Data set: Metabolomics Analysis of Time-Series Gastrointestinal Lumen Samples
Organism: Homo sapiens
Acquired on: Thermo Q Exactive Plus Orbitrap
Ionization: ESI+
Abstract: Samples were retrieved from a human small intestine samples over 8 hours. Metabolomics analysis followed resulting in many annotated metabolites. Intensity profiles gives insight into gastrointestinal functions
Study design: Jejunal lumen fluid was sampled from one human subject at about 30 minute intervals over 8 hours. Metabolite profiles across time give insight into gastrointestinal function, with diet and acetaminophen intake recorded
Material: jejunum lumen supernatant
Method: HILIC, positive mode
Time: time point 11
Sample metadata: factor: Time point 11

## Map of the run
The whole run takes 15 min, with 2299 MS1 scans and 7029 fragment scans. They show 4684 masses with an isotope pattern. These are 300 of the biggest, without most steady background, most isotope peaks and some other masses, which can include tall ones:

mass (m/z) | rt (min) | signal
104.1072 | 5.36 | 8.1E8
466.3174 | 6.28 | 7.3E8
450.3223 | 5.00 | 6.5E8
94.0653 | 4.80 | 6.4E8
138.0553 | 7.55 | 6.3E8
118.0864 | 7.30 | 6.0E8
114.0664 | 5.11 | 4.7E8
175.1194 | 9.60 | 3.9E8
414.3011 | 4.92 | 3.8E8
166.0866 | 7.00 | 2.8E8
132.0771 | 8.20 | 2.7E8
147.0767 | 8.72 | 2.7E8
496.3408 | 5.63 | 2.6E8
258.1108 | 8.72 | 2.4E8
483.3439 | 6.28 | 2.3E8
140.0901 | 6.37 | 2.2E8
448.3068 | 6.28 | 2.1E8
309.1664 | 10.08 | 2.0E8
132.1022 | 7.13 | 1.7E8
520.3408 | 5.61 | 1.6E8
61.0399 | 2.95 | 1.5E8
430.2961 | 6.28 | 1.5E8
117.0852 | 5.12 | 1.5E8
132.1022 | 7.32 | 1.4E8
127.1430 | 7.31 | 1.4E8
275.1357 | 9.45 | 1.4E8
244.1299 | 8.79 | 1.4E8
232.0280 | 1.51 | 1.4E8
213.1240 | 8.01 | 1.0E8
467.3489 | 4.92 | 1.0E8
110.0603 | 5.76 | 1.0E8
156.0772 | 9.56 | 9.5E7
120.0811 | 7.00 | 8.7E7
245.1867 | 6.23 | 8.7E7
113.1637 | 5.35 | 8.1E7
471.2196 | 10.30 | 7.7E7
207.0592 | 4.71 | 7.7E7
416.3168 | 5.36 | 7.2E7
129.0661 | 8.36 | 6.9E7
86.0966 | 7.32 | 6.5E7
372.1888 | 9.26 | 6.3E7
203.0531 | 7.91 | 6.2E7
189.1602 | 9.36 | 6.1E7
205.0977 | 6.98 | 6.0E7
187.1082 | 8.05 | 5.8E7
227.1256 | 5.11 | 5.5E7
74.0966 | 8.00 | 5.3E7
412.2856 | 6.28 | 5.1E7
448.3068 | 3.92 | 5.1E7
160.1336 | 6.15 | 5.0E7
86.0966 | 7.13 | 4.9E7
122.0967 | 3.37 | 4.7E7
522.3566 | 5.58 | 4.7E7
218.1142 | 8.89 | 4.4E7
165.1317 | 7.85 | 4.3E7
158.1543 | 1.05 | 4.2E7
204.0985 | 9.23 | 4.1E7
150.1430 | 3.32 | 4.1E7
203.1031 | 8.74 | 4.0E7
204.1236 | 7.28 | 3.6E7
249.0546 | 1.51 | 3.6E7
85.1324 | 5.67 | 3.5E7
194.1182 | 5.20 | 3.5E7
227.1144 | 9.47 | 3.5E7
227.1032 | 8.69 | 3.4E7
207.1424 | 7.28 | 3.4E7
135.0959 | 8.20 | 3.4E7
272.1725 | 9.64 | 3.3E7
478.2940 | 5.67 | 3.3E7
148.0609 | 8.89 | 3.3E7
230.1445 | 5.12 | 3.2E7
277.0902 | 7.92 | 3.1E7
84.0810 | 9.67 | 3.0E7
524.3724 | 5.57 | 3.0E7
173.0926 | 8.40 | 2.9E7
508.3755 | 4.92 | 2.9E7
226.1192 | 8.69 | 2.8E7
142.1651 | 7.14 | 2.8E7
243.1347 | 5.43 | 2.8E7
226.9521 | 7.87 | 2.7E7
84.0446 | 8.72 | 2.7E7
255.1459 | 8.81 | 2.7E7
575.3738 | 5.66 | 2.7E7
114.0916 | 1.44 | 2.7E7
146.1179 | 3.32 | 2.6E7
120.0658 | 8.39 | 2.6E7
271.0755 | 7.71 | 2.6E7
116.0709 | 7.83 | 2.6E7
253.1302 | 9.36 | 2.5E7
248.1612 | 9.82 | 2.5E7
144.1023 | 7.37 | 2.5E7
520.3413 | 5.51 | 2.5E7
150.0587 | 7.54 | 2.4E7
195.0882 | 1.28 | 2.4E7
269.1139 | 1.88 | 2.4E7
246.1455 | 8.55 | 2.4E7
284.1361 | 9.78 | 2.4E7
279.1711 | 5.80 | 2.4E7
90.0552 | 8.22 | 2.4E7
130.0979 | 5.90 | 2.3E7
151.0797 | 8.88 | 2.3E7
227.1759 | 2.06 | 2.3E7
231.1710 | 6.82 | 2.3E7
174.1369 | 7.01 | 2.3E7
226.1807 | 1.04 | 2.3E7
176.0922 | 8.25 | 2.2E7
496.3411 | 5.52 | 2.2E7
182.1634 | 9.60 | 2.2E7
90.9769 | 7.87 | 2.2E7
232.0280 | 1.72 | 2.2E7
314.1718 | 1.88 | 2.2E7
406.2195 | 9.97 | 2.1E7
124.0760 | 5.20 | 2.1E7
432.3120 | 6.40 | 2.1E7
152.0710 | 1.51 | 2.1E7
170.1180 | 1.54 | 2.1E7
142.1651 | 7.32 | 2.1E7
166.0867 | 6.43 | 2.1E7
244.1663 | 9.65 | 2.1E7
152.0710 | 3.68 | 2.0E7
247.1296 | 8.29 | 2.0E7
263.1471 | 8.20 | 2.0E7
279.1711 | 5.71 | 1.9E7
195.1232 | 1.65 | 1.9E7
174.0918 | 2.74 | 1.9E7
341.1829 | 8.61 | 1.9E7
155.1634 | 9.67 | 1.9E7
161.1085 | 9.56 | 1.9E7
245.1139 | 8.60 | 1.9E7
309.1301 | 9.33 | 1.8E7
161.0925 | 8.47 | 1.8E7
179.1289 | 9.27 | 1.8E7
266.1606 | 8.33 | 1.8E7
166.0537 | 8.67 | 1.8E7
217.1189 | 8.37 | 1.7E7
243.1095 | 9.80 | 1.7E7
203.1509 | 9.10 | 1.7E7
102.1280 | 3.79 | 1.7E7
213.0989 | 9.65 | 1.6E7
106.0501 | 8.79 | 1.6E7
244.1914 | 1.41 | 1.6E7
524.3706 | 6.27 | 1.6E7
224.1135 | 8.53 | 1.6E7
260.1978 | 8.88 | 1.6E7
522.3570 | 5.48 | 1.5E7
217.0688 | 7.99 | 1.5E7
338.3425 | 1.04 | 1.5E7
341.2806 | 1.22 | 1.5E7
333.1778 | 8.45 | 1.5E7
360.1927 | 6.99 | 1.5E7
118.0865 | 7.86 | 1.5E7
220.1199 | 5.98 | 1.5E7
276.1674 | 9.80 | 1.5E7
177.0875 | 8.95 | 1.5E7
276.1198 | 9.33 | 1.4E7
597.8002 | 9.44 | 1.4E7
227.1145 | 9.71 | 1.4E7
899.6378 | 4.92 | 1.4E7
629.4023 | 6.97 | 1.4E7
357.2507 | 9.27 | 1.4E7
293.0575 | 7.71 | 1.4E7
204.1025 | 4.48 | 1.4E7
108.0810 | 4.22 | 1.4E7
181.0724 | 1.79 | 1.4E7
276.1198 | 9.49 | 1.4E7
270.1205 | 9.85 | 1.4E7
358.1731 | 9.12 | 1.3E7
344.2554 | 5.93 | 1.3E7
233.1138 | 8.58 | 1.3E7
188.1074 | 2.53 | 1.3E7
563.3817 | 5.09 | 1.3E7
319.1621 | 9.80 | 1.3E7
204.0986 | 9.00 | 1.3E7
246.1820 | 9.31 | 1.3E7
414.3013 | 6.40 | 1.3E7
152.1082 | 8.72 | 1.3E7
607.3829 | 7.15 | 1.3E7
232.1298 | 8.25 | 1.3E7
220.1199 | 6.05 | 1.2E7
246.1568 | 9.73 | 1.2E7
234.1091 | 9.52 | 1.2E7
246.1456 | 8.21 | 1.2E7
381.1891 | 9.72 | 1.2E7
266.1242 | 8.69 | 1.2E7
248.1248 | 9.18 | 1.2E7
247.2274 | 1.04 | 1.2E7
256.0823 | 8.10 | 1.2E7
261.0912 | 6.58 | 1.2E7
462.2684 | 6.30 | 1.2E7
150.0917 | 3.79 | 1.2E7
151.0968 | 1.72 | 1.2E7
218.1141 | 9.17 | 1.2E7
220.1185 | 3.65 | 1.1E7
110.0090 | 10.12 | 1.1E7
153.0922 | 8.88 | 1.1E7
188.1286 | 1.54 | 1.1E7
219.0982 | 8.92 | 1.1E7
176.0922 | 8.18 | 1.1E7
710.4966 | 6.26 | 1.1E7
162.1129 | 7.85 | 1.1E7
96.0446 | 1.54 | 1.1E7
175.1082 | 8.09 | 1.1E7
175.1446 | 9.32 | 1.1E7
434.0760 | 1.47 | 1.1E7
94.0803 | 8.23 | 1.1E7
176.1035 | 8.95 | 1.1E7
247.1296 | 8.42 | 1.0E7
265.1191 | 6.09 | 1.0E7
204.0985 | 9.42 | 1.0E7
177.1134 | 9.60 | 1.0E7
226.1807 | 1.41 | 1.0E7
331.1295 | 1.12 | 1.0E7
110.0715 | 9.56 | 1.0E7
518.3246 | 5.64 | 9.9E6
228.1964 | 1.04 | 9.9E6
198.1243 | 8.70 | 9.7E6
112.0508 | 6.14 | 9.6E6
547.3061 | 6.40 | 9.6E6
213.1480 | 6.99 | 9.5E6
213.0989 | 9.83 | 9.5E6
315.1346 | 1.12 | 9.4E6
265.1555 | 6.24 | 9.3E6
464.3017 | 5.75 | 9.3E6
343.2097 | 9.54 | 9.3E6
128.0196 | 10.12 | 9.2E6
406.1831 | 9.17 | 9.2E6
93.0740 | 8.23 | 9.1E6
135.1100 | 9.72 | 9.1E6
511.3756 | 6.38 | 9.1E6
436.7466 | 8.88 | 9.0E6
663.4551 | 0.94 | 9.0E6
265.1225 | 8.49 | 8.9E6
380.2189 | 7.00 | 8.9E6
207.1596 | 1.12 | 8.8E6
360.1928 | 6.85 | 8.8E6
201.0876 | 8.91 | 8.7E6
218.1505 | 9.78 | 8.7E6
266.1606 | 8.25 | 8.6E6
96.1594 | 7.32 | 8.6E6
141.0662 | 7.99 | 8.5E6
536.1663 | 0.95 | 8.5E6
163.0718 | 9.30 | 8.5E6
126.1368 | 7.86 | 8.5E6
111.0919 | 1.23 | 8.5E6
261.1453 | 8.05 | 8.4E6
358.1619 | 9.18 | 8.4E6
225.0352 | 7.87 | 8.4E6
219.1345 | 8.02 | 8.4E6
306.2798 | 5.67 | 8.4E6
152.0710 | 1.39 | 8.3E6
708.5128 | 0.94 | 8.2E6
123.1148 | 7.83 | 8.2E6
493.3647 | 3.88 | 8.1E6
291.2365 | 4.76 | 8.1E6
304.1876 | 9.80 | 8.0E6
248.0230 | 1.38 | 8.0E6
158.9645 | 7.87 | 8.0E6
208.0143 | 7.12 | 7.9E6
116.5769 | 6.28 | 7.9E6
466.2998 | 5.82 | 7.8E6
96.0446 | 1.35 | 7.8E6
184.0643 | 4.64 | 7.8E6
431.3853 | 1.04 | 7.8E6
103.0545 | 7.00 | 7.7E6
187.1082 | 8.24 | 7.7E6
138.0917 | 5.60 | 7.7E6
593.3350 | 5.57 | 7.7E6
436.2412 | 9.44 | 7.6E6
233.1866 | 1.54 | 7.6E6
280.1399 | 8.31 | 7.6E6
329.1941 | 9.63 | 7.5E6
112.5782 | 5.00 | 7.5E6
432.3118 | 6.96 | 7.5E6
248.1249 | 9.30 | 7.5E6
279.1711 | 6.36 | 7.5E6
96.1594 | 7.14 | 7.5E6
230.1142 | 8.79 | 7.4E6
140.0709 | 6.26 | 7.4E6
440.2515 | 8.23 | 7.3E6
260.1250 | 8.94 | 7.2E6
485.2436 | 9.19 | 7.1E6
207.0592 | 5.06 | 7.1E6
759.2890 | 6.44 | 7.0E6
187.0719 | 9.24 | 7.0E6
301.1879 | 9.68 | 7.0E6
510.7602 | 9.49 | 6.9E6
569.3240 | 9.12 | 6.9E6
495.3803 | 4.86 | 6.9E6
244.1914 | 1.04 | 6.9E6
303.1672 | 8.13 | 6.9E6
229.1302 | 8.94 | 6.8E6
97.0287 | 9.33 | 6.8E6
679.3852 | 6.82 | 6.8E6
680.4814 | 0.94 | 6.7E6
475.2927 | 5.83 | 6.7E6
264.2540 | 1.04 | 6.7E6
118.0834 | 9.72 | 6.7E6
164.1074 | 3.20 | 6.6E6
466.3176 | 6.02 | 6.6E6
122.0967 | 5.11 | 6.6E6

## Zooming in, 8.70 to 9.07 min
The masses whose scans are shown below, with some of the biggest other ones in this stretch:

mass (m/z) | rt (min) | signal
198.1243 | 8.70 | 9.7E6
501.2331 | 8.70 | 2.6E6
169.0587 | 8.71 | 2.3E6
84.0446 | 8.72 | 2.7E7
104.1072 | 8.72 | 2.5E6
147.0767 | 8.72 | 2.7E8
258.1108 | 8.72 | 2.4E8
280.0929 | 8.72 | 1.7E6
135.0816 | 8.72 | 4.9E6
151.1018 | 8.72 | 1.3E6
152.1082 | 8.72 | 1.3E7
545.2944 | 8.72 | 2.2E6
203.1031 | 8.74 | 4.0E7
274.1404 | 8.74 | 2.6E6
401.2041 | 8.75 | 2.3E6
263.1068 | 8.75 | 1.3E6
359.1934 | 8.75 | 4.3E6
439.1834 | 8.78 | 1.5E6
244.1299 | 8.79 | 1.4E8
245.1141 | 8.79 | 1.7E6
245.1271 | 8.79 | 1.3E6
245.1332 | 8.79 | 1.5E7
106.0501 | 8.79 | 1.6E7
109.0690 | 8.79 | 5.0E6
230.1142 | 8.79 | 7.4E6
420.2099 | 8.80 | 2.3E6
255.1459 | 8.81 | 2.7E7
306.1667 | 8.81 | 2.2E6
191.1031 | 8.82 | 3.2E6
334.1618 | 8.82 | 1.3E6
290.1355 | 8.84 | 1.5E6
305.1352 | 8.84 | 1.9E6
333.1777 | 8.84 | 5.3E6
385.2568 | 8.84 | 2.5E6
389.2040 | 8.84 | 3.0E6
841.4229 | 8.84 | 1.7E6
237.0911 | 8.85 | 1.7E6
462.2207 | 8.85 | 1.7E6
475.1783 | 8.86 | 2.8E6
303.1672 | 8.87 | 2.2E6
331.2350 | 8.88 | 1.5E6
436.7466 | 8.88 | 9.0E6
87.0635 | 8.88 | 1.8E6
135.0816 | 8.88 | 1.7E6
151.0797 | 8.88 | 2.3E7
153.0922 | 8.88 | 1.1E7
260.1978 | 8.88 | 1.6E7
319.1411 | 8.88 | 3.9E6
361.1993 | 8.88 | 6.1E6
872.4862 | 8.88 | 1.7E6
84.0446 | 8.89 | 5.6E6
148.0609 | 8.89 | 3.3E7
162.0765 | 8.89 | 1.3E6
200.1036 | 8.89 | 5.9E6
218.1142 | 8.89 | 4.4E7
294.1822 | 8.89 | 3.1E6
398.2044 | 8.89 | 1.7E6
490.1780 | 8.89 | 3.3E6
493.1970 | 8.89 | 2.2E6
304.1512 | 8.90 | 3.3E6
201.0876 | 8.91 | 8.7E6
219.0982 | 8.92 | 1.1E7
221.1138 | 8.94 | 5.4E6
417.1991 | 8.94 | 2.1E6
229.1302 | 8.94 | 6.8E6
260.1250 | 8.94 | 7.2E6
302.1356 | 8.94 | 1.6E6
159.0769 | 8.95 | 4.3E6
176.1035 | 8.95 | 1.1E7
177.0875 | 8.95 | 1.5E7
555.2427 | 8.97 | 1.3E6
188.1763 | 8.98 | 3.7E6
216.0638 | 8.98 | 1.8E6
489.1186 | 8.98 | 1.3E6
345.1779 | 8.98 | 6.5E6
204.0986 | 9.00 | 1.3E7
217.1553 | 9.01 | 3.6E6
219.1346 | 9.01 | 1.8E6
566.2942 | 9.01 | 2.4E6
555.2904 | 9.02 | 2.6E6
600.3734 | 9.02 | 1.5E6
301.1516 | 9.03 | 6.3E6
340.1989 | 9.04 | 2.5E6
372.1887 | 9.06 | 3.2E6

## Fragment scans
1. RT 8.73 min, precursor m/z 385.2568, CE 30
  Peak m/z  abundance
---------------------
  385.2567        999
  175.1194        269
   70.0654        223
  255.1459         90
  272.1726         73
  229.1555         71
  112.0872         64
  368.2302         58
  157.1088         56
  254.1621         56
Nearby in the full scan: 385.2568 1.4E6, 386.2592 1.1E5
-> Assigned ions: 272.1726 C11H22N5O3+, 255.1459 C11H19N4O3+, 229.1555 C11H21N2O3+, 175.1194 C6H15N4O2+, 112.0872 C5H10N3+, 70.0654 C4H8N+. Likely formula C17H32N6O4 ([M+H]+, ion C17H33N6O4+). (p = 0.97). Class: Polypeptides.
Possible structures for C17H32N6O4 [M+H]+ (probability): leucylprolylarginine, CC(C)CC(N)C(=O)N1CCCC1C(=O)NC(CCCN=C(N)N)C(=O)O 0.18; Ile-Pro-Arg, CCC(C)C(N)C(=O)N1CCCC1C(=O)NC(CCCN=C(N)N)C(=O)O 0.12; not listed 0.70

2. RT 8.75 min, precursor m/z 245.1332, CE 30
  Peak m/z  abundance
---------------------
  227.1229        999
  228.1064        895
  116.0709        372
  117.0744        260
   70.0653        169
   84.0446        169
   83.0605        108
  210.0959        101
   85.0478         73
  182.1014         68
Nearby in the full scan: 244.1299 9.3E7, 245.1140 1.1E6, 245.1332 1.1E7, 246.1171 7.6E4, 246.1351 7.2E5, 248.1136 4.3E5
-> Ion formula C10H18N3O4+; adduct and structure open. The selected precursor is its M+1 isotope peak.

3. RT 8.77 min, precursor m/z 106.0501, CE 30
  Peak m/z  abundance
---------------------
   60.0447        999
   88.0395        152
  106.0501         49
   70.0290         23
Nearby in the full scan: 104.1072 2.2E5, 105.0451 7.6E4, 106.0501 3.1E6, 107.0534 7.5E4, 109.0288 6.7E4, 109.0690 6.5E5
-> Assigned product ions: 88.0395 C3H6NO2+, 60.0447 C2H6NO+. [M+H]+ of C3H7NO3: SERINE, NC(CO)C(=O)O. (p = 0.92). Class: Carboxylic acids and derivatives.
Possible structures for C3H7NO3 [M+H]+ (probability): SERINE, NC(CO)C(=O)O 0.92; not listed 0.08

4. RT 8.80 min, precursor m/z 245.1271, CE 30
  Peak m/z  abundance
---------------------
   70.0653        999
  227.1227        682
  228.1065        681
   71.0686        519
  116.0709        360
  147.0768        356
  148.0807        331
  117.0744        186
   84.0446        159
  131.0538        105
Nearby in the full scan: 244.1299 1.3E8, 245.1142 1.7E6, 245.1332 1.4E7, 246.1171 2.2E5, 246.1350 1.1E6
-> Low-mass fragments fit 116.0709 C5H10NO2+, 84.0446 C4H6NO+, 70.0653 C4H8N+. The spectrum may be mixed.

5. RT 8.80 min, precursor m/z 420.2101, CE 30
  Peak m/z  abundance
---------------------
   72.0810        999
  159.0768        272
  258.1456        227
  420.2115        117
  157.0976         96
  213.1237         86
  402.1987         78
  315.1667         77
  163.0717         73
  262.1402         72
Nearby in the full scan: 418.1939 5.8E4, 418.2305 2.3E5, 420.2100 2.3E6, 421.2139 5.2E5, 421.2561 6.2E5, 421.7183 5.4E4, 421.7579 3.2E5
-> Assigned product ions: 159.0768 C6H11N2O3+, 72.0810 C4H10N+. Likely formula C16H29N5O8 ([M+H]+, ion C16H30N5O8+). (p = 0.99) Class: Polypeptides.

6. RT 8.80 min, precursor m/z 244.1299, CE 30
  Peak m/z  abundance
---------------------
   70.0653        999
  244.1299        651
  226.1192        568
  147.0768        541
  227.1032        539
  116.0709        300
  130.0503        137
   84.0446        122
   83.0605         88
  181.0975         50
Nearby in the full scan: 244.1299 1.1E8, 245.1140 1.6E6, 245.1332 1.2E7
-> Fragments: 226.1192 C10H16N3O3+, 70.0653 C4H8N+. Ion formula C10H18N3O4+; adduct and structure open. (p = 1.00) Class: Carboxylic acids and derivatives.

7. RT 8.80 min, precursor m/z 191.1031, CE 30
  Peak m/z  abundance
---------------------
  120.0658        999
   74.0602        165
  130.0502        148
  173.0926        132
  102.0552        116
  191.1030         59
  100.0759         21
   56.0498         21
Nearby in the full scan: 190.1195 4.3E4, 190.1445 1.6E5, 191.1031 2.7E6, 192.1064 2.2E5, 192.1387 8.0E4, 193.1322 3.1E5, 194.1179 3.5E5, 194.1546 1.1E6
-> Fragment formulas: 173.0926 C7H13N2O3+, 130.0502 C5H8NO3+, 120.0658 C4H10NO3+, 102.0552 C4H8NO2+, 74.0602 C3H8NO+. [M+H]+ of C7H14N2O4; a weak lead is alanyl-threonine, CC(N)C(=O)NC(C(=O)O)C(C)O or something close to it. (p = 0.53) Class: Carboxylic acids and derivatives.

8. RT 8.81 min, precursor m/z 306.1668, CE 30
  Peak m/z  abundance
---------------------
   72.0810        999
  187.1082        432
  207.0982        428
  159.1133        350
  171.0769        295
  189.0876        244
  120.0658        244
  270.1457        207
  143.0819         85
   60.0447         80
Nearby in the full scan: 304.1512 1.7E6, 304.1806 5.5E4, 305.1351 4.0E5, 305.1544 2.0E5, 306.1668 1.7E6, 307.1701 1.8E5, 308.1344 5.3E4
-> Assigned product ions: 207.0982 C7H15N2O5+, 187.1082 C8H15N2O3+, 72.0810 C4H10N+. [M+H]+ of C12H23N3O6; a weak lead is Val-Ser-Thr, CC(C)C(N)C(=O)NC(CO)C(=O)NC(C(=O)O)C(C)O or something close to it. (p = 0.52). Class: Polypeptides.
Possible structures for C12H23N3O6 [M+H]+ (probability): Val-Ser-Thr, CC(C)C(N)C(=O)NC(CO)C(=O)NC(C(=O)O)C(C)O 0.39; not listed 0.61

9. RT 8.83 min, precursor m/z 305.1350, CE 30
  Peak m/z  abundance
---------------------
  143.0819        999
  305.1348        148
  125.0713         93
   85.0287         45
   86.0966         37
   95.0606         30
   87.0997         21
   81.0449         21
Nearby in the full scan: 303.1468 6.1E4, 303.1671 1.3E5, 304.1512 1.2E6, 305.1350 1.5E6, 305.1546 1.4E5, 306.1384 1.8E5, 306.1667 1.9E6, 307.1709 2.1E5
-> Assigned ions: 143.0819 C6H11N2O2+, 125.0713 C6H9N2O+. Likely formula C12H20N2O7 ([M+H]+, ion C12H21N2O7+). (p = 0.99)

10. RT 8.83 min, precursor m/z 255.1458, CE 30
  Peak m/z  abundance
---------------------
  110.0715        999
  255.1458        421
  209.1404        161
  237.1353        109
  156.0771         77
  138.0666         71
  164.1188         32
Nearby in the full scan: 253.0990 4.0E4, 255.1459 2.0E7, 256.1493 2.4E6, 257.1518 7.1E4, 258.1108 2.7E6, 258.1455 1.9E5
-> Peaks explained: 237.1353 C11H17N4O2+, 209.1404 C10H17N4O+, 164.1188 C9H14N3+, 156.0771 C6H10N3O2+, 138.0666 C6H8N3O+, 110.0715 C5H8N3+. [M+H]+ of C11H18N4O3. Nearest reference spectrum histidyl-dl-valine, CC(C)C(NC(=O)C(N)Cc1c[nH]cn1)C(=O)O; the fit is partial, so an isomer is as likely.

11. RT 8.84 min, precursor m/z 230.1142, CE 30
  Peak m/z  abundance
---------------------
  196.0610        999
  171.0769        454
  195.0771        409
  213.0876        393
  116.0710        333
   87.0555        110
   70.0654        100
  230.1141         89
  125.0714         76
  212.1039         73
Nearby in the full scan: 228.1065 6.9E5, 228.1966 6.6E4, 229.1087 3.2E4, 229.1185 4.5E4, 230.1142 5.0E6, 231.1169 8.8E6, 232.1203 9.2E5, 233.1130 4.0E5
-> Precursor loses NH3 to 213.0876, H2O + NH3 to 195.0771. Low-mass fragments fit 171.0769 C7H11N2O3+, 125.0714 C6H9N2O+, 116.0710 C5H10NO2+, 87.0555 C3H7N2O+, 70.0654 C4H8N+.

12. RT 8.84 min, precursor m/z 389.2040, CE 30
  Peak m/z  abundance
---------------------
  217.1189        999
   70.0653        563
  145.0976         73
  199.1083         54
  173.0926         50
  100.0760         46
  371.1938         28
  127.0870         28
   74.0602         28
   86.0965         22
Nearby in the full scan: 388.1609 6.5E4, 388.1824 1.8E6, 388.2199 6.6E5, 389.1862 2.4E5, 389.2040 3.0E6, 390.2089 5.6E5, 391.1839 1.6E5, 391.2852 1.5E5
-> Assigned ions: 217.1189 C9H17N2O4+, 70.0653 C4H8N+. Likely formula C16H28N4O7 ([M+H]+, ion C16H29N4O7+). (p = 1.00).
Possible structures for C16H28N4O7 [M+H]+ (probability): CC(N)C(=O)NC(C(=O)N1CCCC1C(=O)NC(C(=O)O)C(C)O)C(C)O (in silico) 0.07; CC(NC(=O)C(N)C(C)O)C(=O)N1CCCC1C(=O)NC(C(=O)O)C(C)O (in silico) 0.05; not listed 0.88

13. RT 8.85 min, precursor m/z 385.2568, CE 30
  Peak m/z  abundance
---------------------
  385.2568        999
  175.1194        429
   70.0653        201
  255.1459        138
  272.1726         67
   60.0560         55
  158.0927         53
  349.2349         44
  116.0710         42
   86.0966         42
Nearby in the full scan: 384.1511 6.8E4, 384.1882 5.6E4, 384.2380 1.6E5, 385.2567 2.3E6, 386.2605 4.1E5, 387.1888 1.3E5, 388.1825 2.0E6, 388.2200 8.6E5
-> C17H32N6O4, [M+H]+, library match (level 2). SMILES CCC(C)C(N)C(=O)N1CCCC1C(=O)NC(CCCN=C(N)N)C(=O)O No standard was run, so an isomer is possible.

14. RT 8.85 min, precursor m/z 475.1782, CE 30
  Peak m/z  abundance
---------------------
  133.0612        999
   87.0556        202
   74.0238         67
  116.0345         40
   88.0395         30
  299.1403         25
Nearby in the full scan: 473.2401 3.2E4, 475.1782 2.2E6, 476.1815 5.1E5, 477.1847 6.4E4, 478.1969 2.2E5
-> Candidate ion formulas, none certain: C16H31N2O14+, score 0.56. Under C16H31N2O14+: fragment formulas: 133.0612 C4H9N2O3+, 87.0556 C3H7N2O+, 74.0238 C2H4NO2+.

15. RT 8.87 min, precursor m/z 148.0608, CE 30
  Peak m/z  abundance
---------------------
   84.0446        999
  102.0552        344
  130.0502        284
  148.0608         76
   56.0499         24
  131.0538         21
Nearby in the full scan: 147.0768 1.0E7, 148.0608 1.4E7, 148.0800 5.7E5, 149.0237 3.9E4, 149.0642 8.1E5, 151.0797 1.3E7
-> Assigned ions: 130.0502 C5H8NO3+, 102.0552 C4H8NO2+, 84.0446 C4H6NO+, 56.0499 C3H6N+. Level 2: glutamic acid | C5H9NO4 | [M+H]+ | NC(CCC(=O)O)C(=O)O. (Carboxylic acids and derivatives)

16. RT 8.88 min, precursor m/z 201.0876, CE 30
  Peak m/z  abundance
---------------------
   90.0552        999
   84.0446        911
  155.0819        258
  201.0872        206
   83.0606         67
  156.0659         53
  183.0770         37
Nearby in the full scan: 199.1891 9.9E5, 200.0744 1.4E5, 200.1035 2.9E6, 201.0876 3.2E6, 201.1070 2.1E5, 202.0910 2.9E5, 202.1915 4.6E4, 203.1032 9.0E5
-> Ion formula C8H13N2O4+; adduct and structure open. (p = 1.00) Class: Carboxylic acids and derivatives.

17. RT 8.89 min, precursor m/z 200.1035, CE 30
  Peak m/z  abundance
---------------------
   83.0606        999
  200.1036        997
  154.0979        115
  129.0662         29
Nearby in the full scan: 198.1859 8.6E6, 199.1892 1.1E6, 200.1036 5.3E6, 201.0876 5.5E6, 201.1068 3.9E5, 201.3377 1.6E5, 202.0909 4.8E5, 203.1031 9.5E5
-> Assigned product ions: 154.0979 C7H12N3O+, 83.0606 C4H7N2+. Ion formula C8H14N3O3+; adduct and structure open. (p = 0.99) Class: Carboxylic acids and derivatives.

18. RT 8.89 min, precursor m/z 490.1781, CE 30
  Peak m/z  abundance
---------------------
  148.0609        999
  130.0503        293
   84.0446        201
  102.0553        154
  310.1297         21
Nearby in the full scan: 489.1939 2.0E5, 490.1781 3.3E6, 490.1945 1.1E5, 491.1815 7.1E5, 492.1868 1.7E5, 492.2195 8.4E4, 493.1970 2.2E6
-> Reads as magnesium adduct ion (MgC17H30N4O11+). (p = 0.56)

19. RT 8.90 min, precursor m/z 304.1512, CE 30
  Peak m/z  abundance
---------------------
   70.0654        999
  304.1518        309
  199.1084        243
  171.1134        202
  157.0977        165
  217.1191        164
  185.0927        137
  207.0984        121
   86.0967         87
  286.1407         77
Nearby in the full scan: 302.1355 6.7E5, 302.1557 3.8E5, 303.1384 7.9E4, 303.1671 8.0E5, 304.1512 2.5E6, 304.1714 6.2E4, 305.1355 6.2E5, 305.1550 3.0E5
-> Fragments: 217.1191 C9H17N2O4+, 199.1084 C9H15N2O3+, 185.0927 C8H13N2O3+, 171.1134 C8H15N2O2+, 157.0977 C7H13N2O2+, 70.0654 C4H8N+. Likely formula C12H21N3O6 ([M+H]+, ion C12H22N3O6+). (p = 1.00)

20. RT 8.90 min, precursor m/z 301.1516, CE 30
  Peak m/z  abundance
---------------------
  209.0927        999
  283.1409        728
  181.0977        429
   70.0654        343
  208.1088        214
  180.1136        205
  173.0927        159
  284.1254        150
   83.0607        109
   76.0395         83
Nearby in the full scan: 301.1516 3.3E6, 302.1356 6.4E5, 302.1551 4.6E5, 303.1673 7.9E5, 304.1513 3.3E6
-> Fragment formulas: 283.1409 C12H19N4O4+, 209.0927 C10H13N2O3+, 181.0977 C9H13N2O2+. [M+H]+ of C12H20N4O5; a weak lead is Gln-Pro-Gly, NC(=O)CCC(N)C(=O)N1CCCC1C(=O)NCC(=O)O or something close to it. (p = 0.61)

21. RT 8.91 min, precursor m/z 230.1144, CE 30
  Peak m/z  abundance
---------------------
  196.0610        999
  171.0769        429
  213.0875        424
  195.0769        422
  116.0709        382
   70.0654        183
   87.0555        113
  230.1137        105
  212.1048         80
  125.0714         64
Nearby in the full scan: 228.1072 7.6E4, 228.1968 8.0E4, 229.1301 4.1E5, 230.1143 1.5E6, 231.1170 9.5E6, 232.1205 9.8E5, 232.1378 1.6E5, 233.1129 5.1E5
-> Precursor loses NH3 to 213.0875, H2O + NH3 to 195.0769. Low-mass fragments fit 171.0769 C7H11N2O3+, 125.0714 C6H9N2O+, 116.0709 C5H10NO2+, 87.0555 C3H7N2O+, 70.0654 C4H8N+.

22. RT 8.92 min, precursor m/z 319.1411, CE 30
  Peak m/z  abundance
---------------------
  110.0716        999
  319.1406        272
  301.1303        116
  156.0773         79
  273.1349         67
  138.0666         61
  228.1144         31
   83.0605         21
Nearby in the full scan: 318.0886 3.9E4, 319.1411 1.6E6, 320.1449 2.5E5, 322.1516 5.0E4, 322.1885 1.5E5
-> Assigned product ions: 301.1303 C15H17N4O3+, 110.0716 C5H8N3+. [M+H]+ of C15H18N4O4; a weak lead is histidyltyrosine, NC(Cc1cnc[nH]1)C(=O)NC(Cc1ccc(O)cc1)C(=O)O or something close to it. (p = 0.52). Class: Carboxylic acids and derivatives.
Possible structures for C15H18N4O4 [M+H]+ (probability): histidyltyrosine, NC(Cc1cnc[nH]1)C(=O)NC(Cc1ccc(O)cc1)C(=O)O 0.35; not listed 0.65

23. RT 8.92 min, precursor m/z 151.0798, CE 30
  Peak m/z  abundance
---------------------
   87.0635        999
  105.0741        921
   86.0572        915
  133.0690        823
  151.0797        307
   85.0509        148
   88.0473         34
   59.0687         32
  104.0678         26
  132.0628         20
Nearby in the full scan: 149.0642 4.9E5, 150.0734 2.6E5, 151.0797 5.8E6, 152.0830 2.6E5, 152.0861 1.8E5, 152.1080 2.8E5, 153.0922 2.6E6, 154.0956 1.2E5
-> Precursor loses H2O to 133.0690, CH2O2 to 105.0741, CH2O2 + H2O to 87.0635.

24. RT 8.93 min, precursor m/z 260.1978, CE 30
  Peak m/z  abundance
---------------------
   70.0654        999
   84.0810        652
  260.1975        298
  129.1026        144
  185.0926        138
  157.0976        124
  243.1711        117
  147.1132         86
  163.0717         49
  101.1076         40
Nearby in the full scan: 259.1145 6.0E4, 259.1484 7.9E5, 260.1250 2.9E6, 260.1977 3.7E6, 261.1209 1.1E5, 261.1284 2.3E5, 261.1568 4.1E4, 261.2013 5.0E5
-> Assigned ions: 129.1026 C6H13N2O+, 84.0810 C5H10N+, 70.0654 C4H8N+. Likely formula C12H25N3O3 ([M+H]+, ion C12H26N3O3+). (p = 0.92)

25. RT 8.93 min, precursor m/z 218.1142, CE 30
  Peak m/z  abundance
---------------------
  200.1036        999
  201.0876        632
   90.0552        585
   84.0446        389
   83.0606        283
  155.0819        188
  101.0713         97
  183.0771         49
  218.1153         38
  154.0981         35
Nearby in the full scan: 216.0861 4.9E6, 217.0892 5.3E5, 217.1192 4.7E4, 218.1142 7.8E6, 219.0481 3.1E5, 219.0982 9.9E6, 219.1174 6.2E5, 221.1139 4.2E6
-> [M+H]+ of C8H15N3O4; a weak lead is H-Gln-Ala-OH, CC(NC(=O)C(N)CCC(N)=O)C(=O)O or something close to it. (p = 0.53) Class: Carboxylic acids and derivatives.

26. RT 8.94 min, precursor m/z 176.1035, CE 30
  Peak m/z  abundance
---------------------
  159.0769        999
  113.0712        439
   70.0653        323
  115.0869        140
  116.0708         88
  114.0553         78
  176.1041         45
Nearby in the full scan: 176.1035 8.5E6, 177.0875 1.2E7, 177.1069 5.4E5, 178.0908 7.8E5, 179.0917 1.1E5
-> Neutral losses: H3N (ammonia) to 159.0769. [M+H]+, C6H13N3O3, NC(=O)NCCCC(N)C(=O)O, Citrulline [level 2]

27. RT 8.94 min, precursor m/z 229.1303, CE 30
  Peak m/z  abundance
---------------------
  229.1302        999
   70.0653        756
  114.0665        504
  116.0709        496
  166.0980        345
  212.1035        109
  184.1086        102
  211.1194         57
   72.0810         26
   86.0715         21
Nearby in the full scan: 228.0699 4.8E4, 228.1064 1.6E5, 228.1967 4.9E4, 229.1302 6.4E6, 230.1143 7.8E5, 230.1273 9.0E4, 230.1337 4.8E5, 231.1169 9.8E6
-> Level 2: N(delta)-(5-Methyl-4-oxo-2-imidazolin-2-yl)ornithine | C9H16N4O3 | [M+H]+ | CC1N=C(NCCCC(N)C(=O)O)NC1=O Ambiguous: Cc1[nH]c(NCCCC(N)C(=O)O)nc1O fits too. Class: Organic acids and derivatives / Carboxylic acids and derivatives.

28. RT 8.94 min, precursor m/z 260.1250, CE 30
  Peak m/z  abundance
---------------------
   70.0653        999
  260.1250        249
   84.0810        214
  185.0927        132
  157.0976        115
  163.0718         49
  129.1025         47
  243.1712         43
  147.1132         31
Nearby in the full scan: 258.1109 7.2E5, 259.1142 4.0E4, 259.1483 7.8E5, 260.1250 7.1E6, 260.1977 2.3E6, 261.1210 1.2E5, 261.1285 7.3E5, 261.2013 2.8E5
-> Likely formula C10H17N3O5 ([M+H]+, ion C10H18N3O5+). (p = 1.00).
Possible structures for C10H17N3O5 [M+H]+ (probability): Pro-Ser-Gly, O=C(O)CNC(=O)C(CO)NC(=O)C1CCCN1 0.45; not listed 0.55

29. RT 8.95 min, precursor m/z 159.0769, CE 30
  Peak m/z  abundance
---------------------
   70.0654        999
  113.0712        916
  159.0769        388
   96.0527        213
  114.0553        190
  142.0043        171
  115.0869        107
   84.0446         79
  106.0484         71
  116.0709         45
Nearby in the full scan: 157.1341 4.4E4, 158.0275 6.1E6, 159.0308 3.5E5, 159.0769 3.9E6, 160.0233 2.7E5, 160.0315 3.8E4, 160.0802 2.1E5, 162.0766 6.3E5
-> Appears at about the same time as scan 26, and together they fit one molecule, C6H13N3O3, as [M+H]+ there and [M+H-NH3]+ here. That would make the ion C6H11N2O3+.

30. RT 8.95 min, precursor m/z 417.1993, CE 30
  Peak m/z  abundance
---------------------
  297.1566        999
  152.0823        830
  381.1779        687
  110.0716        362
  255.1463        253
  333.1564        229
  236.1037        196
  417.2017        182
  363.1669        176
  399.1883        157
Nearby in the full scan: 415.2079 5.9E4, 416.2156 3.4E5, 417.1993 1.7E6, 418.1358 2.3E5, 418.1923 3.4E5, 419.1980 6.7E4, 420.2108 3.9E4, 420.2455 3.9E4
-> Likely formula C17H28N4O8 ([M+H]+, ion C17H29N4O8+). (p = 0.92). Class: Carboxylic acids and derivatives.
Possible structures for C17H28N4O8 [M+H]+ (probability): CC(C)C(NC(=O)C(Cc1c[nH]cn1)NCC1(O)OC(CO)C(O)C1O)C(=O)O (in silico) 0.12; not listed 0.88

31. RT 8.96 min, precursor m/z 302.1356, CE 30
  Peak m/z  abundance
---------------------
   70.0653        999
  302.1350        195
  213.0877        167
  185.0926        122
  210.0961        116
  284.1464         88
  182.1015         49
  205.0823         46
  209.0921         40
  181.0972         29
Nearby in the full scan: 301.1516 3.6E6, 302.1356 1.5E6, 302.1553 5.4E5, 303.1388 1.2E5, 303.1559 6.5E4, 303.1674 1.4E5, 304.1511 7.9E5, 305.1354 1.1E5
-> Peaks explained: 213.0877 C9H13N2O4+, 205.0823 C7H13N2O5+, 185.0926 C8H13N2O3+, 70.0653 C4H8N+. Likely formula C12H19N3O6 ([M+H]+, ion C12H20N3O6+). (p = 0.99)

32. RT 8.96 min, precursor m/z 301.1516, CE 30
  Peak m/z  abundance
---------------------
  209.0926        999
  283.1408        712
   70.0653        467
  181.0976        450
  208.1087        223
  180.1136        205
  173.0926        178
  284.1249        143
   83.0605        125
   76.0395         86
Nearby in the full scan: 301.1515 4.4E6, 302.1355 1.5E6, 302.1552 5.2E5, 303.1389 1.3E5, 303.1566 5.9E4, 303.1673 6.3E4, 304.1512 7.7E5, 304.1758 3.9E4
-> [M+H]+ of C12H20N4O5; a weak lead is Gln-Pro-Gly, NC(=O)CCC(N)C(=O)N1CCCC1C(=O)NCC(=O)O or something close to it. (p = 0.61) Class: Carboxylic acids and derivatives.

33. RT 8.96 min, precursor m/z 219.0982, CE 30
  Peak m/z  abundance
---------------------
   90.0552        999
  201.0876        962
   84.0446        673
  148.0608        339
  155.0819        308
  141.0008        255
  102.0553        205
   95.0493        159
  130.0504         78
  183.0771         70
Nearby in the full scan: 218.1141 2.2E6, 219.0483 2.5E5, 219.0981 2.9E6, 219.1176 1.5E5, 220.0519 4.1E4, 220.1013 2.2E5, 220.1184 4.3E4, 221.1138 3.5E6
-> Likely r-glutamyl alanine, CC(NC(=O)C(N)CCC(=O)O)C(=O)O or a close isomer (C8H14N2O5, [M+H]+). (p = 0.73) Class: Carboxylic acids and derivatives.

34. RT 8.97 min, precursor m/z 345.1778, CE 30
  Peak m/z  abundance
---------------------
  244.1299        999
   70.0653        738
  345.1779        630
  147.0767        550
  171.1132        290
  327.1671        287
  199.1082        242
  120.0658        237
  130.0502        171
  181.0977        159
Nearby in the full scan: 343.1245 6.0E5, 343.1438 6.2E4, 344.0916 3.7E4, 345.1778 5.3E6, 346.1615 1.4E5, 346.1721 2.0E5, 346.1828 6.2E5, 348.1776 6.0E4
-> [M+H]+ of C14H24N4O6; a weak lead is Thr-Pro-Gln, CC(O)C(N)C(=O)N1CCCC1C(=O)NC(CCC(N)=O)C(=O)O or something close to it. (p = 0.50). Class: Polypeptides.
Possible structures for C14H24N4O6 [M+H]+ (probability): Thr-Pro-Gln, CC(O)C(N)C(=O)N1CCCC1C(=O)NC(CCC(N)=O)C(=O)O 0.25; not listed 0.75

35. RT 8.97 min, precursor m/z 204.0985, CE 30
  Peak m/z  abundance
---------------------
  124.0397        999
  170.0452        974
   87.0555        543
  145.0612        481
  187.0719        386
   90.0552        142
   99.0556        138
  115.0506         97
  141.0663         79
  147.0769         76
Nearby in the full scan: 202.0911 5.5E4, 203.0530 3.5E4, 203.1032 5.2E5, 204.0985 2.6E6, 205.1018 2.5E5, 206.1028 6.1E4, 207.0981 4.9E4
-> Likely Asn-Ala, CC(NC(=O)C(N)CC(N)=O)C(=O)O or a close isomer (C7H13N3O4, [M+H]+). (p = 0.74) Class: Carboxylic acids and derivatives.

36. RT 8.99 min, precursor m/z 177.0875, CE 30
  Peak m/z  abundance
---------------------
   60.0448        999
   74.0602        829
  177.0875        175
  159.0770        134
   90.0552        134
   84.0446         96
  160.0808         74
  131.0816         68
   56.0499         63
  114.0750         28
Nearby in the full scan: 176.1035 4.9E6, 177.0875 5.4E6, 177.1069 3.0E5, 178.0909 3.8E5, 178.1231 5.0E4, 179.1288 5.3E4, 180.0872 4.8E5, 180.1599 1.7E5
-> [M+H]+ of C6H12N2O4; a weak lead is H-ser-ala-oh, CC(NC(=O)C(N)CO)C(=O)O or something close to it. (p = 0.60) Class: Carboxylic acids and derivatives.

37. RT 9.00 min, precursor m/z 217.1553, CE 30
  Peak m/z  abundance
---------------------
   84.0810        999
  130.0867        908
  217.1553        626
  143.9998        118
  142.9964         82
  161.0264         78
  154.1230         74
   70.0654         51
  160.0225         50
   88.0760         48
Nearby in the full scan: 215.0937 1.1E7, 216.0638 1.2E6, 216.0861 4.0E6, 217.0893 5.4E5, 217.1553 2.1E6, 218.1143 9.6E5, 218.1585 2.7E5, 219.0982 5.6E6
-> Fragments: 130.0867 C6H12NO2+, 84.0810 C5H10N+. Likely formula C10H20N2O3 ([M+H]+, ion C10H21N2O3+). (p = 0.97). Class: Carboxylic acids and derivatives.
Possible structures for C10H20N2O3 [M+H]+ (probability): 2-amino-6-morpholin-4-ylhexanoic acid, NC(CCCCN1CCOCC1)C(=O)O 0.06; NC(CCCCNCCCC=O)C(=O)O (in silico) 0.04; not listed 0.90

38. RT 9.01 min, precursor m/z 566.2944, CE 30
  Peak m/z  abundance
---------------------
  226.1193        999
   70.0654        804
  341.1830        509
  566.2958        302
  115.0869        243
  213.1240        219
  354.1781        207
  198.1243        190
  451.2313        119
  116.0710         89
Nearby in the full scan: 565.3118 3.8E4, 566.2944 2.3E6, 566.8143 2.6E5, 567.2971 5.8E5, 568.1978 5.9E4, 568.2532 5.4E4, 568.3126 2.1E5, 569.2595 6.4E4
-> Assigned ions: 226.1193 C10H16N3O3+, 70.0654 C4H8N+. Likely formula C25H39N7O8 ([M+H]+, ion C25H40N7O8+). (p = 0.96) Class: Polypeptides.

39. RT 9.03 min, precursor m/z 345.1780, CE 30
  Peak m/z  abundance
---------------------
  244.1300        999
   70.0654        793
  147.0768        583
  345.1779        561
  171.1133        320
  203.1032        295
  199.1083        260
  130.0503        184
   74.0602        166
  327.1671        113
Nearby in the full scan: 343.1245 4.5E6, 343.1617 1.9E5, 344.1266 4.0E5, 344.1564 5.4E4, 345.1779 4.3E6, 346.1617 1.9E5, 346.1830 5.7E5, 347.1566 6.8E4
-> [M+H]+ of C14H24N4O6; a weak lead is Thr-Pro-Gln, CC(O)C(N)C(=O)N1CCCC1C(=O)NC(CCC(N)=O)C(=O)O or something close to it. (p = 0.50). Class: Polypeptides.
Possible structures for C14H24N4O6 [M+H]+ (probability): Thr-Pro-Gln, CC(O)C(N)C(=O)N1CCCC1C(=O)NC(CCC(N)=O)C(=O)O 0.25; not listed 0.75

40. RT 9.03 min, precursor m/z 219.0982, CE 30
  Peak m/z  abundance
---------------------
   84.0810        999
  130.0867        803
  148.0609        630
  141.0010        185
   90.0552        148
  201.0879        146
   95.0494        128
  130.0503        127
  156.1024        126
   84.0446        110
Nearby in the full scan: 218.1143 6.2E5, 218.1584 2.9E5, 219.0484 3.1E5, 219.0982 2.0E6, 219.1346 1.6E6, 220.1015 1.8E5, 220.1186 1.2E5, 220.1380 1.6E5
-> [M+H]+ of C8H14N2O5; a weak lead is Alanine glutamate, CC(N)C(=O)NC(CCC(=O)O)C(=O)O or something close to it. (p = 0.52) Class: Carboxylic acids and derivatives. The spectrum may be mixed.

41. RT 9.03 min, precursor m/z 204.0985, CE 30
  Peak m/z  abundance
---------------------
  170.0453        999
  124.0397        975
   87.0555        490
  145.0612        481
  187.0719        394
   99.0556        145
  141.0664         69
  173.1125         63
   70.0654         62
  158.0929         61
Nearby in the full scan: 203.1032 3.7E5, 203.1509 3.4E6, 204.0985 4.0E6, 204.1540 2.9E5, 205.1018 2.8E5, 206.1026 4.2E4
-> Assigned ions: 187.0719 C7H11N2O4+, 145.0612 C5H9N2O3+, 141.0664 C6H9N2O2+, 124.0397 C6H6NO2+, 99.0556 C4H7N2O+, 87.0555 C3H7N2O+. Ion formula C7H14N3O4+; adduct and structure open. (p = 1.00) Class: Carboxylic acids and derivatives.

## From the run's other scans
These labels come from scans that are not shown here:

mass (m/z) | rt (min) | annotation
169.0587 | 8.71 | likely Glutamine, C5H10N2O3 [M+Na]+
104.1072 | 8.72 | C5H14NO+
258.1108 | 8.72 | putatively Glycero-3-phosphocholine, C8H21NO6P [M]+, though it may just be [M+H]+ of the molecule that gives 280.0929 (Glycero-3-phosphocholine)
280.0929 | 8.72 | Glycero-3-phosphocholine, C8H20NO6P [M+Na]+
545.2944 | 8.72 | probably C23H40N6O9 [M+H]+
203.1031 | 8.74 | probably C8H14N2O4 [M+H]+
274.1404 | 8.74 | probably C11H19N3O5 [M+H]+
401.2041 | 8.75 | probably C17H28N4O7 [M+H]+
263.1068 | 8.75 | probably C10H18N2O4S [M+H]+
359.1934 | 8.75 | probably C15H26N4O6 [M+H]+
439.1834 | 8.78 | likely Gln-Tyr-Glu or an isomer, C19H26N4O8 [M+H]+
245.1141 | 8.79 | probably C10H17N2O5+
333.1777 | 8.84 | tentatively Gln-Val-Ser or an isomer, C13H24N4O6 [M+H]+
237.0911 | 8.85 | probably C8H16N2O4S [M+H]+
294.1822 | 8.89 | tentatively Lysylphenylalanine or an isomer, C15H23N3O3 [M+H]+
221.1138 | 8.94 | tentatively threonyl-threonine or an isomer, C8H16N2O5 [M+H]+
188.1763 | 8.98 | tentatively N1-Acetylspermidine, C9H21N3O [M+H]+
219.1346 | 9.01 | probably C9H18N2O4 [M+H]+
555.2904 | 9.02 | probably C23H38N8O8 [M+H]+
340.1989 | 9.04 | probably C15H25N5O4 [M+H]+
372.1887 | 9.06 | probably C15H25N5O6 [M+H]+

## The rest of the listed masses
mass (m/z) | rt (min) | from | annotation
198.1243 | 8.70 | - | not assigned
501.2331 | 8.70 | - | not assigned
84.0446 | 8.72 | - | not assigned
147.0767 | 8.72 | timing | probably [M+H]+ of the molecule that gives 169.0587 (likely Glutamine)
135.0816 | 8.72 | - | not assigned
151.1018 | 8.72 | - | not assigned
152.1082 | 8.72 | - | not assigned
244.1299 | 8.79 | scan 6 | C10H18N3O4+
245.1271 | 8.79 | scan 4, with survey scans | probably an isotope peak of 244.1299
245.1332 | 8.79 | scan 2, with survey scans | probably an isotope peak of 244.1299
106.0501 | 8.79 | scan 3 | SERINE, C3H7NO3 [M+H]+
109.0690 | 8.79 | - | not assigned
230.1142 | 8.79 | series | probably a PEG-type polymer or detergent, in a series 44.026 Da apart in neutral mass
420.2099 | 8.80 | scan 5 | probably C16H29N5O8 [M+H]+
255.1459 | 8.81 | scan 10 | tentatively histidyl-dl-valine or an isomer, C11H18N4O3 [M+H]+
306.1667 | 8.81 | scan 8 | tentatively Val-Ser-Thr or an isomer, C12H23N3O6 [M+H]+
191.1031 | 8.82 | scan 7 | tentatively alanyl-threonine or an isomer, C7H14N2O4 [M+H]+
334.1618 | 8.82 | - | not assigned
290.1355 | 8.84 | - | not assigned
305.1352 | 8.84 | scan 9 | probably C12H20N2O7 [M+H]+
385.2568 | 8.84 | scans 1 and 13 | putatively CCC(C)C(N)C(=O)N1CCCC1C(=O)NC(CCCN=C(N)N)C(=O)O or an isomer, C17H32N6O4 [M+H]+
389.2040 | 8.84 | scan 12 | probably C16H28N4O7 [M+H]+
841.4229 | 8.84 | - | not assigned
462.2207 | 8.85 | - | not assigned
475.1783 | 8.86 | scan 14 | not assigned
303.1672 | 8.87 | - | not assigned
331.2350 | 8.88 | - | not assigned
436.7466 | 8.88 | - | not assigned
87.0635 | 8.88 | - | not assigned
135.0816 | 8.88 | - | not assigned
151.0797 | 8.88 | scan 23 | not assigned
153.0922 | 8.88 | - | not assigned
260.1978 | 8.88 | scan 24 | probably C12H25N3O3 [M+H]+
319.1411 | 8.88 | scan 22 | tentatively histidyltyrosine or an isomer, C15H18N4O4 [M+H]+
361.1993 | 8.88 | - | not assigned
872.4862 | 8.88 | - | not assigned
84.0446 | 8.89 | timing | probably an in-source fragment of the molecule that gives 148.0609 (putatively glutamic acid)
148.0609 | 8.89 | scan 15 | putatively glutamic acid, C5H9NO4 [M+H]+
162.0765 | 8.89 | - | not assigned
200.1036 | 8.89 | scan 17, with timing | probably [M+H-H2O]+ of the molecule that gives 218.1142 (tentatively H-Gln-Ala-OH or an isomer)
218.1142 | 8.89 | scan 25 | tentatively H-Gln-Ala-OH or an isomer, C8H15N3O4 [M+H]+
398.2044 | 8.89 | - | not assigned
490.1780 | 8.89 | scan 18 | probably a magnesium adduct ion
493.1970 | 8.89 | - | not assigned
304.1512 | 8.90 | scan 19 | probably C12H21N3O6 [M+H]+
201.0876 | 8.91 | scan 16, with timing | probably [M+H-H2O]+ of the molecule that gives 219.0982 (likely r-glutamyl alanine or an isomer)
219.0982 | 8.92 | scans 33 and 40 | likely r-glutamyl alanine or an isomer, C8H14N2O5 [M+H]+
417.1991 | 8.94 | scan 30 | probably C17H28N4O8 [M+H]+
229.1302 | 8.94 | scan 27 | putatively N(delta)-(5-Methyl-4-oxo-2-imidazolin-2-yl)ornithine or an isomer, C9H16N4O3 [M+H]+
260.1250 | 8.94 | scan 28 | probably C10H17N3O5 [M+H]+
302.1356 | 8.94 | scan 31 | probably C12H19N3O6 [M+H]+
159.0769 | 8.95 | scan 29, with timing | probably [M+H-NH3]+ of the molecule that gives 176.1035 (putatively Citrulline)
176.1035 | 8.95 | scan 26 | putatively Citrulline, C6H13N3O3 [M+H]+
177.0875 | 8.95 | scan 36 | tentatively H-ser-ala-oh or an isomer, C6H12N2O4 [M+H]+
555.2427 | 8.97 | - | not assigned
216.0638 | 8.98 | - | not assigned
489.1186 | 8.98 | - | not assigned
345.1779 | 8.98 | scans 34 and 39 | tentatively Thr-Pro-Gln or an isomer, C14H24N4O6 [M+H]+
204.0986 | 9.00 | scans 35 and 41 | likely Asn-Ala or an isomer, C7H13N3O4 [M+H]+
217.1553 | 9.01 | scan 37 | probably C10H20N2O3 [M+H]+
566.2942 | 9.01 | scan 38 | probably C25H39N7O8 [M+H]+
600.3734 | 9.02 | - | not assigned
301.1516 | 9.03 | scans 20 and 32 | tentatively Gln-Pro-Gly or an isomer, C12H20N4O5 [M+H]+

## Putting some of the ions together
- At 8.71 min, 2 masses probably come from one molecule, likely Glutamine (C5H10N2O3): 169.0587 [M+Na]+ and 147.0767 [M+H]+.
- At 8.89 min, 2 masses probably come from one molecule, putatively glutamic acid (C5H9NO4): 148.0609 [M+H]+ and 84.0446 fragment.
- At 8.89 min, 2 masses probably come from one molecule, tentatively H-Gln-Ala-OH or an isomer (C8H15N3O4): 218.1142 [M+H]+ and 200.1036 [M+H-H2O]+.
- At 8.92 min, 2 masses probably come from one molecule, likely r-glutamyl alanine or an isomer (C8H14N2O5): 219.0982 [M+H]+ and 201.0876 [M+H-H2O]+.
- At 8.95 min, 2 masses probably come from one molecule, putatively Citrulline (C6H13N3O3): 176.1035 [M+H]+ and 159.0769 [M+H-NH3]+.